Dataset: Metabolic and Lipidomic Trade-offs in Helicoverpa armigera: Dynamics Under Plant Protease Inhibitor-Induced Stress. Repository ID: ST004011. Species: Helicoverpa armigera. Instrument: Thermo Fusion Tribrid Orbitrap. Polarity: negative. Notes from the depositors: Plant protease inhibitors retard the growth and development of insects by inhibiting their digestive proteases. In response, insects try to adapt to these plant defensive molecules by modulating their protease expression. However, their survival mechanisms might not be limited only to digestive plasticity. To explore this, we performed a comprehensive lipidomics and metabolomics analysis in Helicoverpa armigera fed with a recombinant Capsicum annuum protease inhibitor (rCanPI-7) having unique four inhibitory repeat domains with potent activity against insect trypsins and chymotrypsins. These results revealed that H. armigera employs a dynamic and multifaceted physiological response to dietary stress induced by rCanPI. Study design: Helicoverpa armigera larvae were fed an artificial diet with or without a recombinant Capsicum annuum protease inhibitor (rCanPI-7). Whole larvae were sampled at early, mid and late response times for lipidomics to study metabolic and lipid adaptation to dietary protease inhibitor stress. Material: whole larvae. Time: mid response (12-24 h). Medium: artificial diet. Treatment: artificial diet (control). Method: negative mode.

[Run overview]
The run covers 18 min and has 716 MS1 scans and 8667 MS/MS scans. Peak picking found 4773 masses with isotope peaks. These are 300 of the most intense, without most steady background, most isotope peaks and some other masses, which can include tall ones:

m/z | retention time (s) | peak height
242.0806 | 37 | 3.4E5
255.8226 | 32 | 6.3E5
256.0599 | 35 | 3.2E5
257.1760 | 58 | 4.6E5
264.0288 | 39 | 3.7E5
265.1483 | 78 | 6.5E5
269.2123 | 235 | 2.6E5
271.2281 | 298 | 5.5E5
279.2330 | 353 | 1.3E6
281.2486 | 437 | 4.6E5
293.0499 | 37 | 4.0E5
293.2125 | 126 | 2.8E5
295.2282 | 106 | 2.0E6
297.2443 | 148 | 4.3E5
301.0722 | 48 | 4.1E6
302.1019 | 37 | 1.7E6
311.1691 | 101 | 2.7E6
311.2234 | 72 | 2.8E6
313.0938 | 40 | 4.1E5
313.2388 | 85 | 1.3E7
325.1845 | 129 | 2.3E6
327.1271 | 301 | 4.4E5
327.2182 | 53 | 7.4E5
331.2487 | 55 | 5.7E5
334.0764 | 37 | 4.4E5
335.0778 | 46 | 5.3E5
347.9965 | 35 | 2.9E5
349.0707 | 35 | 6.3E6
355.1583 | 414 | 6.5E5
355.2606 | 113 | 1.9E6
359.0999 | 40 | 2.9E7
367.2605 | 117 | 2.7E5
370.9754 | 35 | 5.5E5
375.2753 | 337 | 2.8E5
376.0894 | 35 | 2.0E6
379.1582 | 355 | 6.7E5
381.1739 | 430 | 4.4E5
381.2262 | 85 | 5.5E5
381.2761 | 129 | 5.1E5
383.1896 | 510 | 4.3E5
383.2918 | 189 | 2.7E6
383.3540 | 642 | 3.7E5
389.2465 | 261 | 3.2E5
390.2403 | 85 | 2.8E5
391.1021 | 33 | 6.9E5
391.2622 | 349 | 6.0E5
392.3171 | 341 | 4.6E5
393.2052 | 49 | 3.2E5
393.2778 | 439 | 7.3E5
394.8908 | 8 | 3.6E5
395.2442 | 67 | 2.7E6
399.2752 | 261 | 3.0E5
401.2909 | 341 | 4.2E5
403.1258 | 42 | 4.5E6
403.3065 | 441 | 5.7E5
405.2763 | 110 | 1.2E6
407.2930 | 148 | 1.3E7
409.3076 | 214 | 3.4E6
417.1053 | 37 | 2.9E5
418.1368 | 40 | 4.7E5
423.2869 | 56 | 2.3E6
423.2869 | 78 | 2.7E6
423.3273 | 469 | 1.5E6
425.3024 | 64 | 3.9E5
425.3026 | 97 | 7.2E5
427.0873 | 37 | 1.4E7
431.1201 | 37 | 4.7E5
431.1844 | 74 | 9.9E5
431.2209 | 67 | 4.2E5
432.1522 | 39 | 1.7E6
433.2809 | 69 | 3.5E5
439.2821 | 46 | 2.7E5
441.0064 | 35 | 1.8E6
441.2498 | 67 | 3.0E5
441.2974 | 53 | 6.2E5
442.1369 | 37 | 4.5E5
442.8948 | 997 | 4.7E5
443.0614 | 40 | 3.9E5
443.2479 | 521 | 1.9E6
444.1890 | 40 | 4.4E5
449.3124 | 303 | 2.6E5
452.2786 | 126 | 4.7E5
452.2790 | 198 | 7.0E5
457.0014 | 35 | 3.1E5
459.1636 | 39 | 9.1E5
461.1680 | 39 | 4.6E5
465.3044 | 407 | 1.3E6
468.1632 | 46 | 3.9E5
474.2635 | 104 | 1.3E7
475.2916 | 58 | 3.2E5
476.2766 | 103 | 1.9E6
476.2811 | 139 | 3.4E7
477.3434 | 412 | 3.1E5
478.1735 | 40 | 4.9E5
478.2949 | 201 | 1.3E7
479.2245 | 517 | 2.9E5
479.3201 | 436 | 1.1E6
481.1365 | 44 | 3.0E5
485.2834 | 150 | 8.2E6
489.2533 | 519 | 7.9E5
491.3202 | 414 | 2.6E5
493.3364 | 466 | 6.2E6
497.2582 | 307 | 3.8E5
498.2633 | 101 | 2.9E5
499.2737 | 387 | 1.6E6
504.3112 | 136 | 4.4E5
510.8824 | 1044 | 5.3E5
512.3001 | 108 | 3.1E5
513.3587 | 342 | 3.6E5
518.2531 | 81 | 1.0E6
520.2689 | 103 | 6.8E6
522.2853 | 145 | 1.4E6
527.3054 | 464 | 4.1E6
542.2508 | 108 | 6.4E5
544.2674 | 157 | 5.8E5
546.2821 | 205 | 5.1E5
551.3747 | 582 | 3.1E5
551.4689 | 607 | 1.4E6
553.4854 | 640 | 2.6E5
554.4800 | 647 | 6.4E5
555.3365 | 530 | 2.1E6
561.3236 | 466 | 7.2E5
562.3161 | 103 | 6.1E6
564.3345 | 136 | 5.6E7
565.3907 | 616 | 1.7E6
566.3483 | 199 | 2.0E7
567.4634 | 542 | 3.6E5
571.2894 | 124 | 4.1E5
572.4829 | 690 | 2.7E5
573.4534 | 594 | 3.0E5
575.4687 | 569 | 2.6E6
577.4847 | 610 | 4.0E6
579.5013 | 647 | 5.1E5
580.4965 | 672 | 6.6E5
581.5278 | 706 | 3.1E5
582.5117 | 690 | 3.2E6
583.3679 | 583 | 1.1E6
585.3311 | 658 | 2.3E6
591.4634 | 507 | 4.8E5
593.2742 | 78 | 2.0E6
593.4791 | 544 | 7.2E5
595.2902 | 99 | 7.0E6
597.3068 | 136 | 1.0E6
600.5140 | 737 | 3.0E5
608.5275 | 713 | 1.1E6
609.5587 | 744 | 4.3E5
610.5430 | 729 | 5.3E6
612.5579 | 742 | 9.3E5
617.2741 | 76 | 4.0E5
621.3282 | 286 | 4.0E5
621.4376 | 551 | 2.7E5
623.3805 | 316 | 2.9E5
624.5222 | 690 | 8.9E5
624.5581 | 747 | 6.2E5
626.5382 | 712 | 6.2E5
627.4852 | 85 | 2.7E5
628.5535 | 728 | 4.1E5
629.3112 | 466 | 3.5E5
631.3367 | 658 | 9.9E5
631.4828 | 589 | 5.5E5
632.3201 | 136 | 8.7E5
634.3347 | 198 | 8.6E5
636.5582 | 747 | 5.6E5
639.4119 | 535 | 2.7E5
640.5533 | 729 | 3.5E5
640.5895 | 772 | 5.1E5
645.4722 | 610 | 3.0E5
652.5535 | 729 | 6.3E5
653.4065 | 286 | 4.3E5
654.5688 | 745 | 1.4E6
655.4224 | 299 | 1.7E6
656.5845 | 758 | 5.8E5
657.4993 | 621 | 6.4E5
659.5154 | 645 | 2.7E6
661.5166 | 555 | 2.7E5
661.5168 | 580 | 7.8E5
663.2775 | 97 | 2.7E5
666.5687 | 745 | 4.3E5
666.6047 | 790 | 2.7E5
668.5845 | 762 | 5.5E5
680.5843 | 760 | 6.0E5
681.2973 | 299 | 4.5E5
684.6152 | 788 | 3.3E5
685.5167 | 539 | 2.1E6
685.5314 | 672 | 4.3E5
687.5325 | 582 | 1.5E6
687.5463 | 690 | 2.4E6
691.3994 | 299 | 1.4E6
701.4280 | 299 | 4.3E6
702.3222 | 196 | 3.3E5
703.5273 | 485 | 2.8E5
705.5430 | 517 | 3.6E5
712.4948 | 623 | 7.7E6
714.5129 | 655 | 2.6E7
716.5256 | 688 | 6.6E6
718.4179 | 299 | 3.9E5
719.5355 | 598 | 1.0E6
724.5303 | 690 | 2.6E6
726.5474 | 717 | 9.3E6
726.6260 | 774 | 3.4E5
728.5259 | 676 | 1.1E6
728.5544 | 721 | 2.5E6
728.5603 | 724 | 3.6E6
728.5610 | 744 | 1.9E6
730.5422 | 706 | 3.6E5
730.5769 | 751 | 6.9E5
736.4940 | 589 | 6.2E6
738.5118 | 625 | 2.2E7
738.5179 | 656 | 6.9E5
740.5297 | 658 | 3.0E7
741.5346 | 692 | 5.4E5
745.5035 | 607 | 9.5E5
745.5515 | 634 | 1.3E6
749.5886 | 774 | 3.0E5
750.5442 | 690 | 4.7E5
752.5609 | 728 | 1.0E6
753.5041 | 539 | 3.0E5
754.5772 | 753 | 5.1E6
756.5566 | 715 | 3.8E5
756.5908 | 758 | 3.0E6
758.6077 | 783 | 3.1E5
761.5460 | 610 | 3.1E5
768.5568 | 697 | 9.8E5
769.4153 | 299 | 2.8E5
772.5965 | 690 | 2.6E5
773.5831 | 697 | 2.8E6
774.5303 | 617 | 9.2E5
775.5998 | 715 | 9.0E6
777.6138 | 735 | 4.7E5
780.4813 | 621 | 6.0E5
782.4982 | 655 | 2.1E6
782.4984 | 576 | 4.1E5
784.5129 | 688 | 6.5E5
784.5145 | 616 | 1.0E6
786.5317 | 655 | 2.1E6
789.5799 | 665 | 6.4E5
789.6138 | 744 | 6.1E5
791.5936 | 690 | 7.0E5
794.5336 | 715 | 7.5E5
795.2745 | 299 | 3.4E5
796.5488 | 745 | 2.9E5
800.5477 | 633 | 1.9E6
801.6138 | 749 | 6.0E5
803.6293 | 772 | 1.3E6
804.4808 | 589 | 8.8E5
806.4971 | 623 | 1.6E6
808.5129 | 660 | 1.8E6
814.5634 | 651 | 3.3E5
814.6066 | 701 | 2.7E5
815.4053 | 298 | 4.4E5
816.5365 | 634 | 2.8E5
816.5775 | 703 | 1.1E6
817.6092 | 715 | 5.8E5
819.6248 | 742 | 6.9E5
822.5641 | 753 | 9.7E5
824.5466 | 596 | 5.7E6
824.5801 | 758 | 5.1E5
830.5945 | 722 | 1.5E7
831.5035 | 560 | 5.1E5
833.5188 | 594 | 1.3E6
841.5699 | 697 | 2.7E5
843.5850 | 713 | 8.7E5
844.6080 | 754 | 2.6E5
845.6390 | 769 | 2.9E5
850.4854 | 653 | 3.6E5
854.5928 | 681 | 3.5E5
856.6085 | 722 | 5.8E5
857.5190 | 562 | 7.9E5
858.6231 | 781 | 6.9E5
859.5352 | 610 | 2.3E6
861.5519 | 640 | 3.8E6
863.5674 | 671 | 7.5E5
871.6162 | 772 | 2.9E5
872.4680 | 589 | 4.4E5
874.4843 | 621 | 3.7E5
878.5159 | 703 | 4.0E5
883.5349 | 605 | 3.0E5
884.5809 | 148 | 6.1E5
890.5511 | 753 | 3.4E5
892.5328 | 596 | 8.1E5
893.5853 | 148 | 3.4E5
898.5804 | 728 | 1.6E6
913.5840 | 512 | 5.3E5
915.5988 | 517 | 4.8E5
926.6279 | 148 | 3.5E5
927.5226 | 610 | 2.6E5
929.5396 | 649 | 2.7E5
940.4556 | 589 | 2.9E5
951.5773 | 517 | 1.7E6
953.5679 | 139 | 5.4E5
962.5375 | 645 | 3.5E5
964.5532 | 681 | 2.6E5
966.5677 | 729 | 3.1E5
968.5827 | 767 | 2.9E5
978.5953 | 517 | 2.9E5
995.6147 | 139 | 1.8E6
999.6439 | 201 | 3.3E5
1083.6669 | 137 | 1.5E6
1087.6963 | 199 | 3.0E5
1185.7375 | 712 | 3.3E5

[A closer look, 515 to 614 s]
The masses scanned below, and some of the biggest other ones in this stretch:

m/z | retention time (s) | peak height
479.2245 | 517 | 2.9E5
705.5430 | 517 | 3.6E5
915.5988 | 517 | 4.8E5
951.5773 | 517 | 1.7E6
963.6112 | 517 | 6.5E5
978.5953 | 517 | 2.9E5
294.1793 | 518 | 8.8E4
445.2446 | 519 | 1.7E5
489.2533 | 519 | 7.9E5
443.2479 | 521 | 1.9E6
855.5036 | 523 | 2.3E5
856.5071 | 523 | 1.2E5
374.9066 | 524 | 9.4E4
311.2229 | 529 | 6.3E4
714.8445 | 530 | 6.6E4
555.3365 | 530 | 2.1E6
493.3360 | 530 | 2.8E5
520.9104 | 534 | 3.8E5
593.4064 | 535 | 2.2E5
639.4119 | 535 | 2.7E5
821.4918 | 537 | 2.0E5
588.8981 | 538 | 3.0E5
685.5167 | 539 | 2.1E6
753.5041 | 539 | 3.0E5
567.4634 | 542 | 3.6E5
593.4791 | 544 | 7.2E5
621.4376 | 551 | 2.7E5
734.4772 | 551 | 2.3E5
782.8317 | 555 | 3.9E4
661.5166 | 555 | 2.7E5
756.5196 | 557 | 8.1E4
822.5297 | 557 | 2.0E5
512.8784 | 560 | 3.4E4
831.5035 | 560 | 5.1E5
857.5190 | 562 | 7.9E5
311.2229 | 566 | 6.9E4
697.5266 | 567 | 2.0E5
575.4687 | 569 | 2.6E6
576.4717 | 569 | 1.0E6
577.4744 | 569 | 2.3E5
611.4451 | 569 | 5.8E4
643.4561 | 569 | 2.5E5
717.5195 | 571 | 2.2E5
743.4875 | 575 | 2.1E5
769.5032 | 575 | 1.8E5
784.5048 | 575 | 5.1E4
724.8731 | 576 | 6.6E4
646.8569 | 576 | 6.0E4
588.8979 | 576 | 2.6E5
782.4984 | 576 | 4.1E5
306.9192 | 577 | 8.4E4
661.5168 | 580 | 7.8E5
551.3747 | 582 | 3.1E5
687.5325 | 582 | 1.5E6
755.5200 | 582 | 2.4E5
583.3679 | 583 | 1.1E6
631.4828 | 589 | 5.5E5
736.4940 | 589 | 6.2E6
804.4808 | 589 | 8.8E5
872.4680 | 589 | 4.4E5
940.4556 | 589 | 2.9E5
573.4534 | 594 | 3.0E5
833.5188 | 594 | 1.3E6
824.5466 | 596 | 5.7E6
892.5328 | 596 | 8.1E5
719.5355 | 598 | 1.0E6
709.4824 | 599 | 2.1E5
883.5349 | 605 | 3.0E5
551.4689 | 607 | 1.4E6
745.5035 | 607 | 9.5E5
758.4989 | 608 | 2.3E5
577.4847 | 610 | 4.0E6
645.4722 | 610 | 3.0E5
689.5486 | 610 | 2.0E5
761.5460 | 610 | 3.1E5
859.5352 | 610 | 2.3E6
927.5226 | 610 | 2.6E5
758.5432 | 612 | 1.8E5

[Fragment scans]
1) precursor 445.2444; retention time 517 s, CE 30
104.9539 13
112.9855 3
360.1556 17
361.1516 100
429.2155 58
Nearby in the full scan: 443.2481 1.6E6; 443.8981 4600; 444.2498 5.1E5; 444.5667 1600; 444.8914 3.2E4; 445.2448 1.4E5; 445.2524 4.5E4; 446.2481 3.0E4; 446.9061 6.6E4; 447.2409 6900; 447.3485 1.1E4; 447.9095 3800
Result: Formula candidates: C23H33N4O5- 0.29.

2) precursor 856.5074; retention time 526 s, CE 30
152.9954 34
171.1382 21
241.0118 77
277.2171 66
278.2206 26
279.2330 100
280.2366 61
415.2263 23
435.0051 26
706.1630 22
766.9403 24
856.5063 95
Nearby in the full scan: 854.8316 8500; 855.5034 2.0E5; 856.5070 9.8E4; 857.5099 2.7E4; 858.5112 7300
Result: [M-H]- of PI 36:5, C45H77O13P. What was isolated is the M+1 isotope of that ion.

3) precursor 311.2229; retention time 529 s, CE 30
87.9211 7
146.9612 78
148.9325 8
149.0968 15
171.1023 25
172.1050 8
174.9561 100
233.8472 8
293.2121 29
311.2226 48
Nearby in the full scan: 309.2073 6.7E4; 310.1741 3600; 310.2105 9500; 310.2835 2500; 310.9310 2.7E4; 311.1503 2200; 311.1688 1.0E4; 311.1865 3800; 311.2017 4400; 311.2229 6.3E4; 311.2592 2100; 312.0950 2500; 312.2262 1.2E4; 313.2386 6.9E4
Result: Ion formula probably C18H31O4-. Much of the strong signal is not assigned to this ion.

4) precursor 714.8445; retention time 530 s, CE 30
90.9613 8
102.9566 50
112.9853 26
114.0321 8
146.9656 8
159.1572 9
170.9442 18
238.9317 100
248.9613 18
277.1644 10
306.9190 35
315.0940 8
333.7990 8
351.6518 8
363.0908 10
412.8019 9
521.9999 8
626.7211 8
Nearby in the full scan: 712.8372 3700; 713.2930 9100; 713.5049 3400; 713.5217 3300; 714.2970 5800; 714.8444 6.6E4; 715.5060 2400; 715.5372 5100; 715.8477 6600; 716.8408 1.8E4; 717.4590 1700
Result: Probably not a sample metabolite as such: salt cluster ion, C10H10O20ClNa10-.

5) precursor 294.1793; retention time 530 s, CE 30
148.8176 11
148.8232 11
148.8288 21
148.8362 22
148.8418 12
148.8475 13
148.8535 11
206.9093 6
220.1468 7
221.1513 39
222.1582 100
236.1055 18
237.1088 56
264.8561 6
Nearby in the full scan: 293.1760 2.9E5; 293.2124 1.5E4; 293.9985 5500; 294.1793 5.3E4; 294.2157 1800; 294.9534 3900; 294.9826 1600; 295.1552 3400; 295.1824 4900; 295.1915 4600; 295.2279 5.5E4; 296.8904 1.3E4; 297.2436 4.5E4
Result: Composition C17H25O4-; not identified further. What was isolated is the M+1 isotope of that ion.

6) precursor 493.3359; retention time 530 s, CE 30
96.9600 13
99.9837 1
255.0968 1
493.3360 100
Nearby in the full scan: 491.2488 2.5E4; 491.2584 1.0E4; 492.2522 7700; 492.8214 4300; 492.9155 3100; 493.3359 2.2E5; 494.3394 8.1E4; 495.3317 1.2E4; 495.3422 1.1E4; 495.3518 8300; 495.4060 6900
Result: [M-H]- of C29H50O4S; probably beta-Sitosteryl sulfate, CCC(CCC(C)C1CCC2C3CC=C4CC(OS(=O)(=O)O)CCC4(C)C3CCC12C)C(C)C or a near isomer. Likely class: Steroids and steroid derivatives.
Annotated peaks:
- 493.3360: precursor
- 96.9600: HO4S-
Candidates for C29H50O4S [M-H]-, with the chance of each:
- 0.42 beta-Sitosteryl sulfate, CCC(CCC(C)C1CCC2C3CC=C4CC(OS(=O)(=O)O)CCC4(C)C3CCC12C)C(C)C
- 0.14 CCC(CCC(C)C1CCC2C3=CCC4CC(OS(=O)(=O)O)CCC4(C)C3CCC21C)C(C)C
- 0.08 CC(C)CCCC(C)C1CCC2(C)C3CC=C4CC(OS(=O)(=O)O)CCC4(C)C3(C)CCC12C
- 0.05 CCC(CCC(C)C1CCC2C3C=CC4CC(OS(=O)(=O)O)CCC4(C)C3CCC12C)C(C)C
- 0.31 other

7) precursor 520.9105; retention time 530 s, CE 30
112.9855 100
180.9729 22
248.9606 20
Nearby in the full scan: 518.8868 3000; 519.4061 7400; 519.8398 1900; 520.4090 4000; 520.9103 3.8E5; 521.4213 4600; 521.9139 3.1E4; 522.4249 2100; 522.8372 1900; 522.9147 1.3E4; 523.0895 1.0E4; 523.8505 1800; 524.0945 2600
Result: Reads as inorganic or metal-containing ion.

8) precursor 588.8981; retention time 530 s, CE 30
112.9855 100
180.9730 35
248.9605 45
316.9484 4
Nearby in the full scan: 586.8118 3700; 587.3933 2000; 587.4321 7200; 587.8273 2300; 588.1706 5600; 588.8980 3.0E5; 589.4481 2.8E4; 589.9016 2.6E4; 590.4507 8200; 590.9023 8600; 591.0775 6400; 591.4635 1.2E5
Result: Reads as inorganic or metal-containing ion.

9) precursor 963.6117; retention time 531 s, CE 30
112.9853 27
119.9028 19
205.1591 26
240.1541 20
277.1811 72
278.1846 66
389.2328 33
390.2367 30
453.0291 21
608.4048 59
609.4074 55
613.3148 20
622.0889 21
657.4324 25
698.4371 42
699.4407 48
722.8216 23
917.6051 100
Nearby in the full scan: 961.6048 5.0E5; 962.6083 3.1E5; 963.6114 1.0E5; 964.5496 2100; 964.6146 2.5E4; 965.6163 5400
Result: Mass differences fit CH2O2 to 917.6051.

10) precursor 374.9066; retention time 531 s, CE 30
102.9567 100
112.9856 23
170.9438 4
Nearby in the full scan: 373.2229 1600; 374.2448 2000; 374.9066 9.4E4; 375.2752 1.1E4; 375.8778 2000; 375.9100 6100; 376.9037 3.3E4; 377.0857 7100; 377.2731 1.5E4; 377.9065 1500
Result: Probably not a sample metabolite as such: salt cluster ion, C5H5O10ClNa5-.

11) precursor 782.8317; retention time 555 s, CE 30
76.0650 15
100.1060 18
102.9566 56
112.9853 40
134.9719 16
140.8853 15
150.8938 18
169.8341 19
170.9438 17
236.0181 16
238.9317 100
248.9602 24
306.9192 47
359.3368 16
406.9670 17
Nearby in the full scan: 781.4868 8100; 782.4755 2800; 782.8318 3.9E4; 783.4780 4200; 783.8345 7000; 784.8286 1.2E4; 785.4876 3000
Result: Probably not a sample metabolite as such: salt cluster ion, C11H11O22ClNa11-.

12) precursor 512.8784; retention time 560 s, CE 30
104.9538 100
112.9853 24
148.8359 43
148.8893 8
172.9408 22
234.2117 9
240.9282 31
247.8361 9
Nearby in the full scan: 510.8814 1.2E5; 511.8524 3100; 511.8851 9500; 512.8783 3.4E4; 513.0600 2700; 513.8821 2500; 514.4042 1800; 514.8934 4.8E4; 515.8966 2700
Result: Reads as inorganic or metal-containing ion.

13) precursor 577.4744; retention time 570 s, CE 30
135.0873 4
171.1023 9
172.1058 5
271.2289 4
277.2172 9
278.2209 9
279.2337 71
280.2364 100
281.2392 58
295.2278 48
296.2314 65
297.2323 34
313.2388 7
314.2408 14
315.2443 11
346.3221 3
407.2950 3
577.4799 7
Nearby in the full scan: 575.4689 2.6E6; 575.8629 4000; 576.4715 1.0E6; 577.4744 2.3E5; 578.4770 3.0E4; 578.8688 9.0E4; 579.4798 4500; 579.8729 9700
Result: Ion formula probably C36H63O5-. What was isolated is the M+2 isotope of that ion.

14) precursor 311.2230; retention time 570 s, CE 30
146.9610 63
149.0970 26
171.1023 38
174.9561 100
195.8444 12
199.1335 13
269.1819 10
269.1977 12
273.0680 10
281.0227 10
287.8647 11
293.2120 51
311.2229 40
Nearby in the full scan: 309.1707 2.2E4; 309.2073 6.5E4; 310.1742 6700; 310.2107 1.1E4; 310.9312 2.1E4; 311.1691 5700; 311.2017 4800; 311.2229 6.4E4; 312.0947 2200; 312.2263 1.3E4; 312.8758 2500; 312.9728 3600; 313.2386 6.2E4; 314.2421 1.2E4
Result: Ion formula probably C18H31O4-.

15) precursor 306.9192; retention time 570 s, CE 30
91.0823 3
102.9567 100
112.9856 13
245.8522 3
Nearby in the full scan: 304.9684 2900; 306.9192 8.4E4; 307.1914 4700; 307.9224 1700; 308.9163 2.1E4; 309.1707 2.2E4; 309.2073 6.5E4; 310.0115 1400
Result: Reads as inorganic or metal-containing ion.

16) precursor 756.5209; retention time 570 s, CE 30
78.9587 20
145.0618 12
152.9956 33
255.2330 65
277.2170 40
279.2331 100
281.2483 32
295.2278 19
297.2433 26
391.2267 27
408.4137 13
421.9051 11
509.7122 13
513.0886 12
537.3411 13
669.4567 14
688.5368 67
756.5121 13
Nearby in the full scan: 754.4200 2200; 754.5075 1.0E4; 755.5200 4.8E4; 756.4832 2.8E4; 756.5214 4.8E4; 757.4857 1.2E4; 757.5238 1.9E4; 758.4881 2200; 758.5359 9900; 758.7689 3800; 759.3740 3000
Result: Ion C41H75NO9P-, likely [M-H]- of C41H76NO9P; structure open. Likely class: Glycerophospholipids.
Annotated peaks:
- 756.5121: precursor
- 669.4567: C40H64NO5P-•
- 297.2433: C18H33O3-
- 295.2278: C18H31O3-
- 281.2483: C18H33O2-
- 279.2331: C18H31O2-
- 277.2170: C18H29O2-
- 255.2330: C16H31O2-
- 152.9956: C3H6O5P-
- 78.9587: O3P-

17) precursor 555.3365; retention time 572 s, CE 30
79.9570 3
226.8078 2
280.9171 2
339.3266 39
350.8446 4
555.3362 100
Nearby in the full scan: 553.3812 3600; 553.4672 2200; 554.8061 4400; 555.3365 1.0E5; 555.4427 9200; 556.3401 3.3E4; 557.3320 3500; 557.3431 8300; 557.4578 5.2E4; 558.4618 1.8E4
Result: Ion C30H51O7S-, likely [M-H]- of C30H52O7S; structure open. A better scan would help confirm this.
Annotated peaks:
- 555.3362: precursor
- 339.3266: C22H43O2-

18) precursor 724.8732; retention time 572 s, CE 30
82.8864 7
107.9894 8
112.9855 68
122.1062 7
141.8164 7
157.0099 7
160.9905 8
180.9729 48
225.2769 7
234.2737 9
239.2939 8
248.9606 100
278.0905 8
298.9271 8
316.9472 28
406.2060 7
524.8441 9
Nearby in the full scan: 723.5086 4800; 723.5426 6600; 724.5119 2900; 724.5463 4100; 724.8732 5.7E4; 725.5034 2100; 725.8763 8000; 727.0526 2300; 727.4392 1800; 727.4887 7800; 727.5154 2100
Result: Probably not a sample metabolite as such: salt cluster ion, C11H7O18F6Na8-.

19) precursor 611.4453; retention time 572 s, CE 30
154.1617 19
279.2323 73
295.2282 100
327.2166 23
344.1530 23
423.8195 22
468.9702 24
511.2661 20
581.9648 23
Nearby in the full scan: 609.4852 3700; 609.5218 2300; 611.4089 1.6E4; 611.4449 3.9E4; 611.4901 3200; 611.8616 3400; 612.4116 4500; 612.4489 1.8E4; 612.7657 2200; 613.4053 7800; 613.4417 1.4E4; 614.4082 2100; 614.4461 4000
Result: Ion C36H64ClO5-, likely [M+Cl]- of C36H64O5; structure open. Likely class: Fatty Acyls. Another ion of the same compound would help confirm this.
Annotated peaks:
- 327.2166: C18H31O5-
- 295.2282: C18H31O3-
- 279.2323: C18H31O2-

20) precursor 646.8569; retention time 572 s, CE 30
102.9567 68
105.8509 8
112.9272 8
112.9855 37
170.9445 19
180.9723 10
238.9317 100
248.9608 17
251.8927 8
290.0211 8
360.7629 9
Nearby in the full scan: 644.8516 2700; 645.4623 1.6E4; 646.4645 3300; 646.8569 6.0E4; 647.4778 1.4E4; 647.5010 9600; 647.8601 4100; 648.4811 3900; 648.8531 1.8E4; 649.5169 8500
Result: Reads as inorganic or metal-containing ion.

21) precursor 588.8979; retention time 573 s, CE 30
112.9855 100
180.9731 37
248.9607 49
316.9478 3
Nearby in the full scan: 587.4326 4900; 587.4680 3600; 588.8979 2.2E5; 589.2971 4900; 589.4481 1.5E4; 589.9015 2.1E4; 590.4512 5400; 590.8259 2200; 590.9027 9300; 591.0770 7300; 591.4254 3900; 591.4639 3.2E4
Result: Reads as inorganic or metal-containing ion.

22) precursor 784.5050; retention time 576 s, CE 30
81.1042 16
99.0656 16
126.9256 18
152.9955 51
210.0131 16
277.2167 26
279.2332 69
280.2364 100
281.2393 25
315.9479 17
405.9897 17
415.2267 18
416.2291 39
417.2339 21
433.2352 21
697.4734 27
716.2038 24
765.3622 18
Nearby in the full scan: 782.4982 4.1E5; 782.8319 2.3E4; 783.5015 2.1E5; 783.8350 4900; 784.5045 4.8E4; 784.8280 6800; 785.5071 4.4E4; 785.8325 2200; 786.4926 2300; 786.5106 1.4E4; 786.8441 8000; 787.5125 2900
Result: Ion formula probably C42H73NO10P-. What was isolated is the M+2 isotope of that ion.

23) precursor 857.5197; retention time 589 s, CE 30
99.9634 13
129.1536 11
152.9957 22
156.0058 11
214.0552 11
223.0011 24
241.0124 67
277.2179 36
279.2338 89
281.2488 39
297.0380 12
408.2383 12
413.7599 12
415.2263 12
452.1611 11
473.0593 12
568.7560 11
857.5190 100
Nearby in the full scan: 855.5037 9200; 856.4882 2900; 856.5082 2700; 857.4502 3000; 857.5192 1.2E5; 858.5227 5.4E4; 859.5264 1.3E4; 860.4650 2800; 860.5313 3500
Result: [M-H]- of PI 36:4, C45H79O13P (rule-based lipid annotation).
Annotated peaks:
- 857.5190: precursor
- 297.0380: C9H14O9P-
- 281.2488: C18H33O2-
- 279.2338: C18H31O2-
- 277.2179: C18H29O2-
- 241.0124: C6H10O8P-
- 223.0011: C6H8O7P-
- 156.0058: C6H4O5-•
- 152.9957: C3H6O5P-

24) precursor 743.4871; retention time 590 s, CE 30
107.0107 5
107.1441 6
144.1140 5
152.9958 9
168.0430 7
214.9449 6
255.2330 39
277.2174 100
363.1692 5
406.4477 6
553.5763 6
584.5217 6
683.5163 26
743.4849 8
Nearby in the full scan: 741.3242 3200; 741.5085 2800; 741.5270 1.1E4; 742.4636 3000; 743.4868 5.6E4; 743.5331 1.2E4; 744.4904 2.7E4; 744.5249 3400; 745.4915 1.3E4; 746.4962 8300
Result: PG 16:0_18:3, C40H73O10P, [M-H]-; phosphatidylglycerol (or its isomer BMP) by its class-specific fragments.
Annotated peaks:
- 743.4849: precursor
- 277.2174: C18H29O2-
- 255.2330: C16H31O2-
- 152.9958: C3H6O5P-

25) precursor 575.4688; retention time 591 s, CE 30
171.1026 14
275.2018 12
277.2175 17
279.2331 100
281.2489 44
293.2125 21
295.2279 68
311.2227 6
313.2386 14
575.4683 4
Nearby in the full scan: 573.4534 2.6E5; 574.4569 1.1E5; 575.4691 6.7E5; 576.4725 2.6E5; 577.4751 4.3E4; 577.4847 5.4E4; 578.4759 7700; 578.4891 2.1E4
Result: This mass peaks at the same time as that of scan 19, and together they fit one molecule, C36H64O5, as [M+Cl]- there and [M-H]- here. The ion is then C36H63O5-.
Annotated peaks:
- 575.4683: precursor
- 313.2386: C18H33O4-
- 311.2227: C18H31O4-
- 295.2279: C18H31O3-
- 293.2125: C18H29O3-
- 281.2489: C18H33O2-
- 279.2331: C18H31O2-
- 277.2175: C18H29O2-
- 275.2018: C18H27O2-
- 171.1026: C9H15O3-

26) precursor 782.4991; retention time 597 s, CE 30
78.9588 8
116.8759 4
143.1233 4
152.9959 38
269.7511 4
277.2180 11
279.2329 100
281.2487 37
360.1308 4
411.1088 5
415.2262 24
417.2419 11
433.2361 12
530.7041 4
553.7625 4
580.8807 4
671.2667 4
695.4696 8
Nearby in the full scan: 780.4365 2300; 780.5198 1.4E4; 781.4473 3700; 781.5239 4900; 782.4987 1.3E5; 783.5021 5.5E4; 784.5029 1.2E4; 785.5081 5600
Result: Fragments are those of a phosphatidylserine. Mass fits PS 18:2_18:2, C42H74NO10P, as [M-H]-. Double-bond positions are not determined.
Annotated peaks:
- 433.2361: C21H38O7P-
- 281.2487: C18H33O2-
- 279.2329: C18H31O2-
- 277.2180: C18H29O2-
- 152.9959: C3H6O5P-
- 78.9588: O3P-

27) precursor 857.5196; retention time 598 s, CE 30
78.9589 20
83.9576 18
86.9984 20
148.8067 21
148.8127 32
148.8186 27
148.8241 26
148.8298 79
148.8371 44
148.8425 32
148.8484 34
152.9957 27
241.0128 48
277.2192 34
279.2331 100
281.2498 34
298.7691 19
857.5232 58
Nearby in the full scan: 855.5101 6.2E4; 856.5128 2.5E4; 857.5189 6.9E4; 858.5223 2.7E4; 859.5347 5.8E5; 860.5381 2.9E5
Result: Fragments are those of a phosphatidylinositol. Mass fits PI 36:4, C45H79O13P, as [M-H]-. Sum composition; the individual chains are not resolved.
Annotated peaks:
- 857.5232: precursor
- 281.2498: C18H33O2-
- 279.2331: C18H31O2-
- 241.0128: C6H10O8P-
- 152.9957: C3H6O5P-
- 78.9589: O3P-

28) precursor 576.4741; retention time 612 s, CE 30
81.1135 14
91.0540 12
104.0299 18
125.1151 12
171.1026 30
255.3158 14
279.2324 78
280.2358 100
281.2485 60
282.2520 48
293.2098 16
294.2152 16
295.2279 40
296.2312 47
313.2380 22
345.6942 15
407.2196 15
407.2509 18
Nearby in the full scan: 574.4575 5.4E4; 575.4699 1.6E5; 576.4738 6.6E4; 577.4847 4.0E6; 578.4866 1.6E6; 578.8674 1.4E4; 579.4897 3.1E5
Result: Ion formula probably C36H63O5-. What was isolated is the M+1 isotope of that ion.

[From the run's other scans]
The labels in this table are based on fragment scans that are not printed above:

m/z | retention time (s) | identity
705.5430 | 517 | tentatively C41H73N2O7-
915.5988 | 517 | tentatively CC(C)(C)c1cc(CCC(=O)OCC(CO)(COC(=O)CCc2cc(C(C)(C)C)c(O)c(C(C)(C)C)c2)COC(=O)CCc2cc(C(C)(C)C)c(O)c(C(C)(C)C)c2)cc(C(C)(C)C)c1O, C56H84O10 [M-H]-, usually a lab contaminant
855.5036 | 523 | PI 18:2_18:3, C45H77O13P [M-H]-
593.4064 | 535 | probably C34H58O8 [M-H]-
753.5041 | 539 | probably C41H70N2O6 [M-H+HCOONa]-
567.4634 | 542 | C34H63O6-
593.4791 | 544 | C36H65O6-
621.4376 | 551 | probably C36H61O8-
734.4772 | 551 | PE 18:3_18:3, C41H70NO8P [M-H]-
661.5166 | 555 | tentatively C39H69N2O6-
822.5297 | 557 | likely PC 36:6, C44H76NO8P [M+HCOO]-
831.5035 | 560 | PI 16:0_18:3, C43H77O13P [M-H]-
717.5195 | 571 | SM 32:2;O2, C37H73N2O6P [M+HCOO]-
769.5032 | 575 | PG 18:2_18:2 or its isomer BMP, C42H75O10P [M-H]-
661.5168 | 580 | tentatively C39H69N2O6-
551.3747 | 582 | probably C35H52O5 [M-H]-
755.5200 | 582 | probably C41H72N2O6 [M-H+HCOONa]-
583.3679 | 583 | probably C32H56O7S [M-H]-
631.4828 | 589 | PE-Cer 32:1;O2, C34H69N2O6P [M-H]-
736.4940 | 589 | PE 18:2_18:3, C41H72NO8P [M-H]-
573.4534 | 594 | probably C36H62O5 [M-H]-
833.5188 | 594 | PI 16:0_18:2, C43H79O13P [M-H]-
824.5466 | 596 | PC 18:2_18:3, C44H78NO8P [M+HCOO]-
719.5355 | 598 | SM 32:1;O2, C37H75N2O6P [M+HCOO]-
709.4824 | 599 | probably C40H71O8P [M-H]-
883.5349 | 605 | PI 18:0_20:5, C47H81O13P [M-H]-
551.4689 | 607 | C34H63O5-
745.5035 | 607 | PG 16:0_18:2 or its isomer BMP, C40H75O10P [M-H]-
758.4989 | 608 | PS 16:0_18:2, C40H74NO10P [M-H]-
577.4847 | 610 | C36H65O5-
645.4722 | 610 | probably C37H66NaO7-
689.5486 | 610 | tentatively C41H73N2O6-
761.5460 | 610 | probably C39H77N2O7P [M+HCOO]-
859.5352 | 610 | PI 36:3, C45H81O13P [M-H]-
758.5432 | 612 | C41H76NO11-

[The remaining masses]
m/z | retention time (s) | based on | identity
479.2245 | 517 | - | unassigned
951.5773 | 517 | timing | probably [M+Cl]- of the molecule that gives 915.5988 (C56H84O10), usually a lab contaminant
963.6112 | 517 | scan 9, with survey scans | probably an isotope peak of 961.6053
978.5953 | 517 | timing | probably [M+NO3]- of the molecule that gives 915.5988 (C56H84O10), usually a lab contaminant
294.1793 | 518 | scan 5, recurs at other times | perhaps an isotope peak of C17H25O4- (perhaps background, or a peak's tail)
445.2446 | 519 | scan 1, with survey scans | probably an isotope peak of 443.2479
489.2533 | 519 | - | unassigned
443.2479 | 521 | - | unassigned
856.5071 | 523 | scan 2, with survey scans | probably an isotope peak of 855.5036
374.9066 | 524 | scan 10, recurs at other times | probably a salt cluster ion (perhaps background, or a peak's tail)
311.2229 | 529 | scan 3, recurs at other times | tentatively C18H31O4- (the spectrum may be mixed) (perhaps background, or a peak's tail)
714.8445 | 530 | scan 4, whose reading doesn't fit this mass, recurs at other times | unassigned (perhaps background, or a peak's tail)
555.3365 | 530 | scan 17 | probably C30H52O7S [M-H]-
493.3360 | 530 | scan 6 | likely beta-Sitosteryl sulfate or an isomer, C29H50O4S [M-H]-
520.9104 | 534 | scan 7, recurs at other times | probably an inorganic or metal-containing ion (perhaps background, or a peak's tail)
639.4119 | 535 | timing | probably [M+HCOO]- of the molecule that gives 593.4064 (C34H58O8)
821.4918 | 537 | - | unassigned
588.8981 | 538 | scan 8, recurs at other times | probably an inorganic or metal-containing ion (perhaps background, or a peak's tail)
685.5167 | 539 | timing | probably [M-H]- of the molecule that gives 753.5041 (C41H70N2O6)
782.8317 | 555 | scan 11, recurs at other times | probably a salt cluster ion (perhaps background, or a peak's tail)
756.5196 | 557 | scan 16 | probably C41H76NO9P [M-H]-
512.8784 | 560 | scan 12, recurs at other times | probably an inorganic or metal-containing ion (perhaps background, or a peak's tail)
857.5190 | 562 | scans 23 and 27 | PI 36:4, C45H79O13P [M-H]-
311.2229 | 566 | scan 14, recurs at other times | tentatively C18H31O4- (perhaps background, or a peak's tail)
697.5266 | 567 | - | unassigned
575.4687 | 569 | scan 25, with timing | probably [M-H]- of the molecule that gives 611.4451 (C36H64O5)
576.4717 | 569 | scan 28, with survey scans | probably an isotope peak of 575.4687
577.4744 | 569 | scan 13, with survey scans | probably an isotope peak of 575.4687
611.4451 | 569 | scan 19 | probably C36H64O5 [M+Cl]-
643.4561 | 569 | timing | probably [M-H+HCOONa]- of the molecule that gives 611.4451 (C36H64O5)
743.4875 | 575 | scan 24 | PG 16:0_18:3 or its isomer BMP, C40H73O10P [M-H]-
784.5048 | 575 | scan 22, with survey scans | probably an isotope peak of 782.4984
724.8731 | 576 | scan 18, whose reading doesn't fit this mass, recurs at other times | unassigned (perhaps background, or a peak's tail)
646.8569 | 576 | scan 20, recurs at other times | probably an inorganic or metal-containing ion (perhaps background, or a peak's tail)
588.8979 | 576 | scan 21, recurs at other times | probably an inorganic or metal-containing ion (perhaps background, or a peak's tail)
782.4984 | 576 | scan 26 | PS 18:2_18:2, C42H74NO10P [M-H]-
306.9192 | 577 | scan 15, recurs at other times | probably an inorganic or metal-containing ion (perhaps background, or a peak's tail)
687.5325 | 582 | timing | probably [M-H]- of the molecule that gives 755.5200 (C41H72N2O6)
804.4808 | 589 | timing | probably [M-H+HCOONa]- of the molecule that gives 736.4940 (PE 18:2_18:3)
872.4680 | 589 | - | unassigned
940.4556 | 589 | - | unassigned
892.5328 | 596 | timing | probably [M+HCOO+HCOONa]- of the molecule that gives 824.5466 (PC 18:2_18:3)
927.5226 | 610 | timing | probably [M-H+HCOONa]- of the molecule that gives 859.5352 (PI 36:3)

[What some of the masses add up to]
- At 517 s, 3 masses probably come from one molecule, tentatively CC(C)(C)c1cc(CCC(=O)OCC(CO)(COC(=O)CCc2cc(C(C)(C)C)c(O)c(C(C)(C)C)c2)COC(=O)CCc2cc(C(C)(C)C)c(O)c(C(C)(C)C)c2)cc(C(C)(C)C)c1O (C56H84O10), usually a lab contaminant: 915.5988 [M-H]-, 951.5773 [M+Cl]- and 978.5953 [M+NO3]-.
- At 535 s, 2 masses probably come from one molecule, C34H58O8: 593.4064 [M-H]- and 639.4119 [M+HCOO]-.
- At 539 s, 2 masses probably come from one molecule, C41H70N2O6: 753.5041 [M-H+HCOONa]- and 685.5167 [M-H]-.
- At 569 s, 3 masses probably come from one molecule, C36H64O5: 611.4451 [M+Cl]-, 575.4687 [M-H]- and 643.4561 [M-H+HCOONa]-.
- At 582 s, 2 masses probably come from one molecule, C41H72N2O6: 755.5200 [M-H+HCOONa]- and 687.5325 [M-H]-.
- At 589 s, 2 masses probably come from one molecule, PE 18:2_18:3 (C41H72NO8P): 736.4940 [M-H]- and 804.4808 [M-H+HCOONa]-.
- At 596 s, 2 masses probably come from one molecule, PC 18:2_18:3 (C44H78NO8P): 824.5466 [M+HCOO]- and 892.5328 [M+HCOO+HCOONa]-.
- At 610 s, 2 masses probably come from one molecule, PI 36:3 (C45H81O13P): 859.5352 [M-H]- and 927.5226 [M-H+HCOONa]-.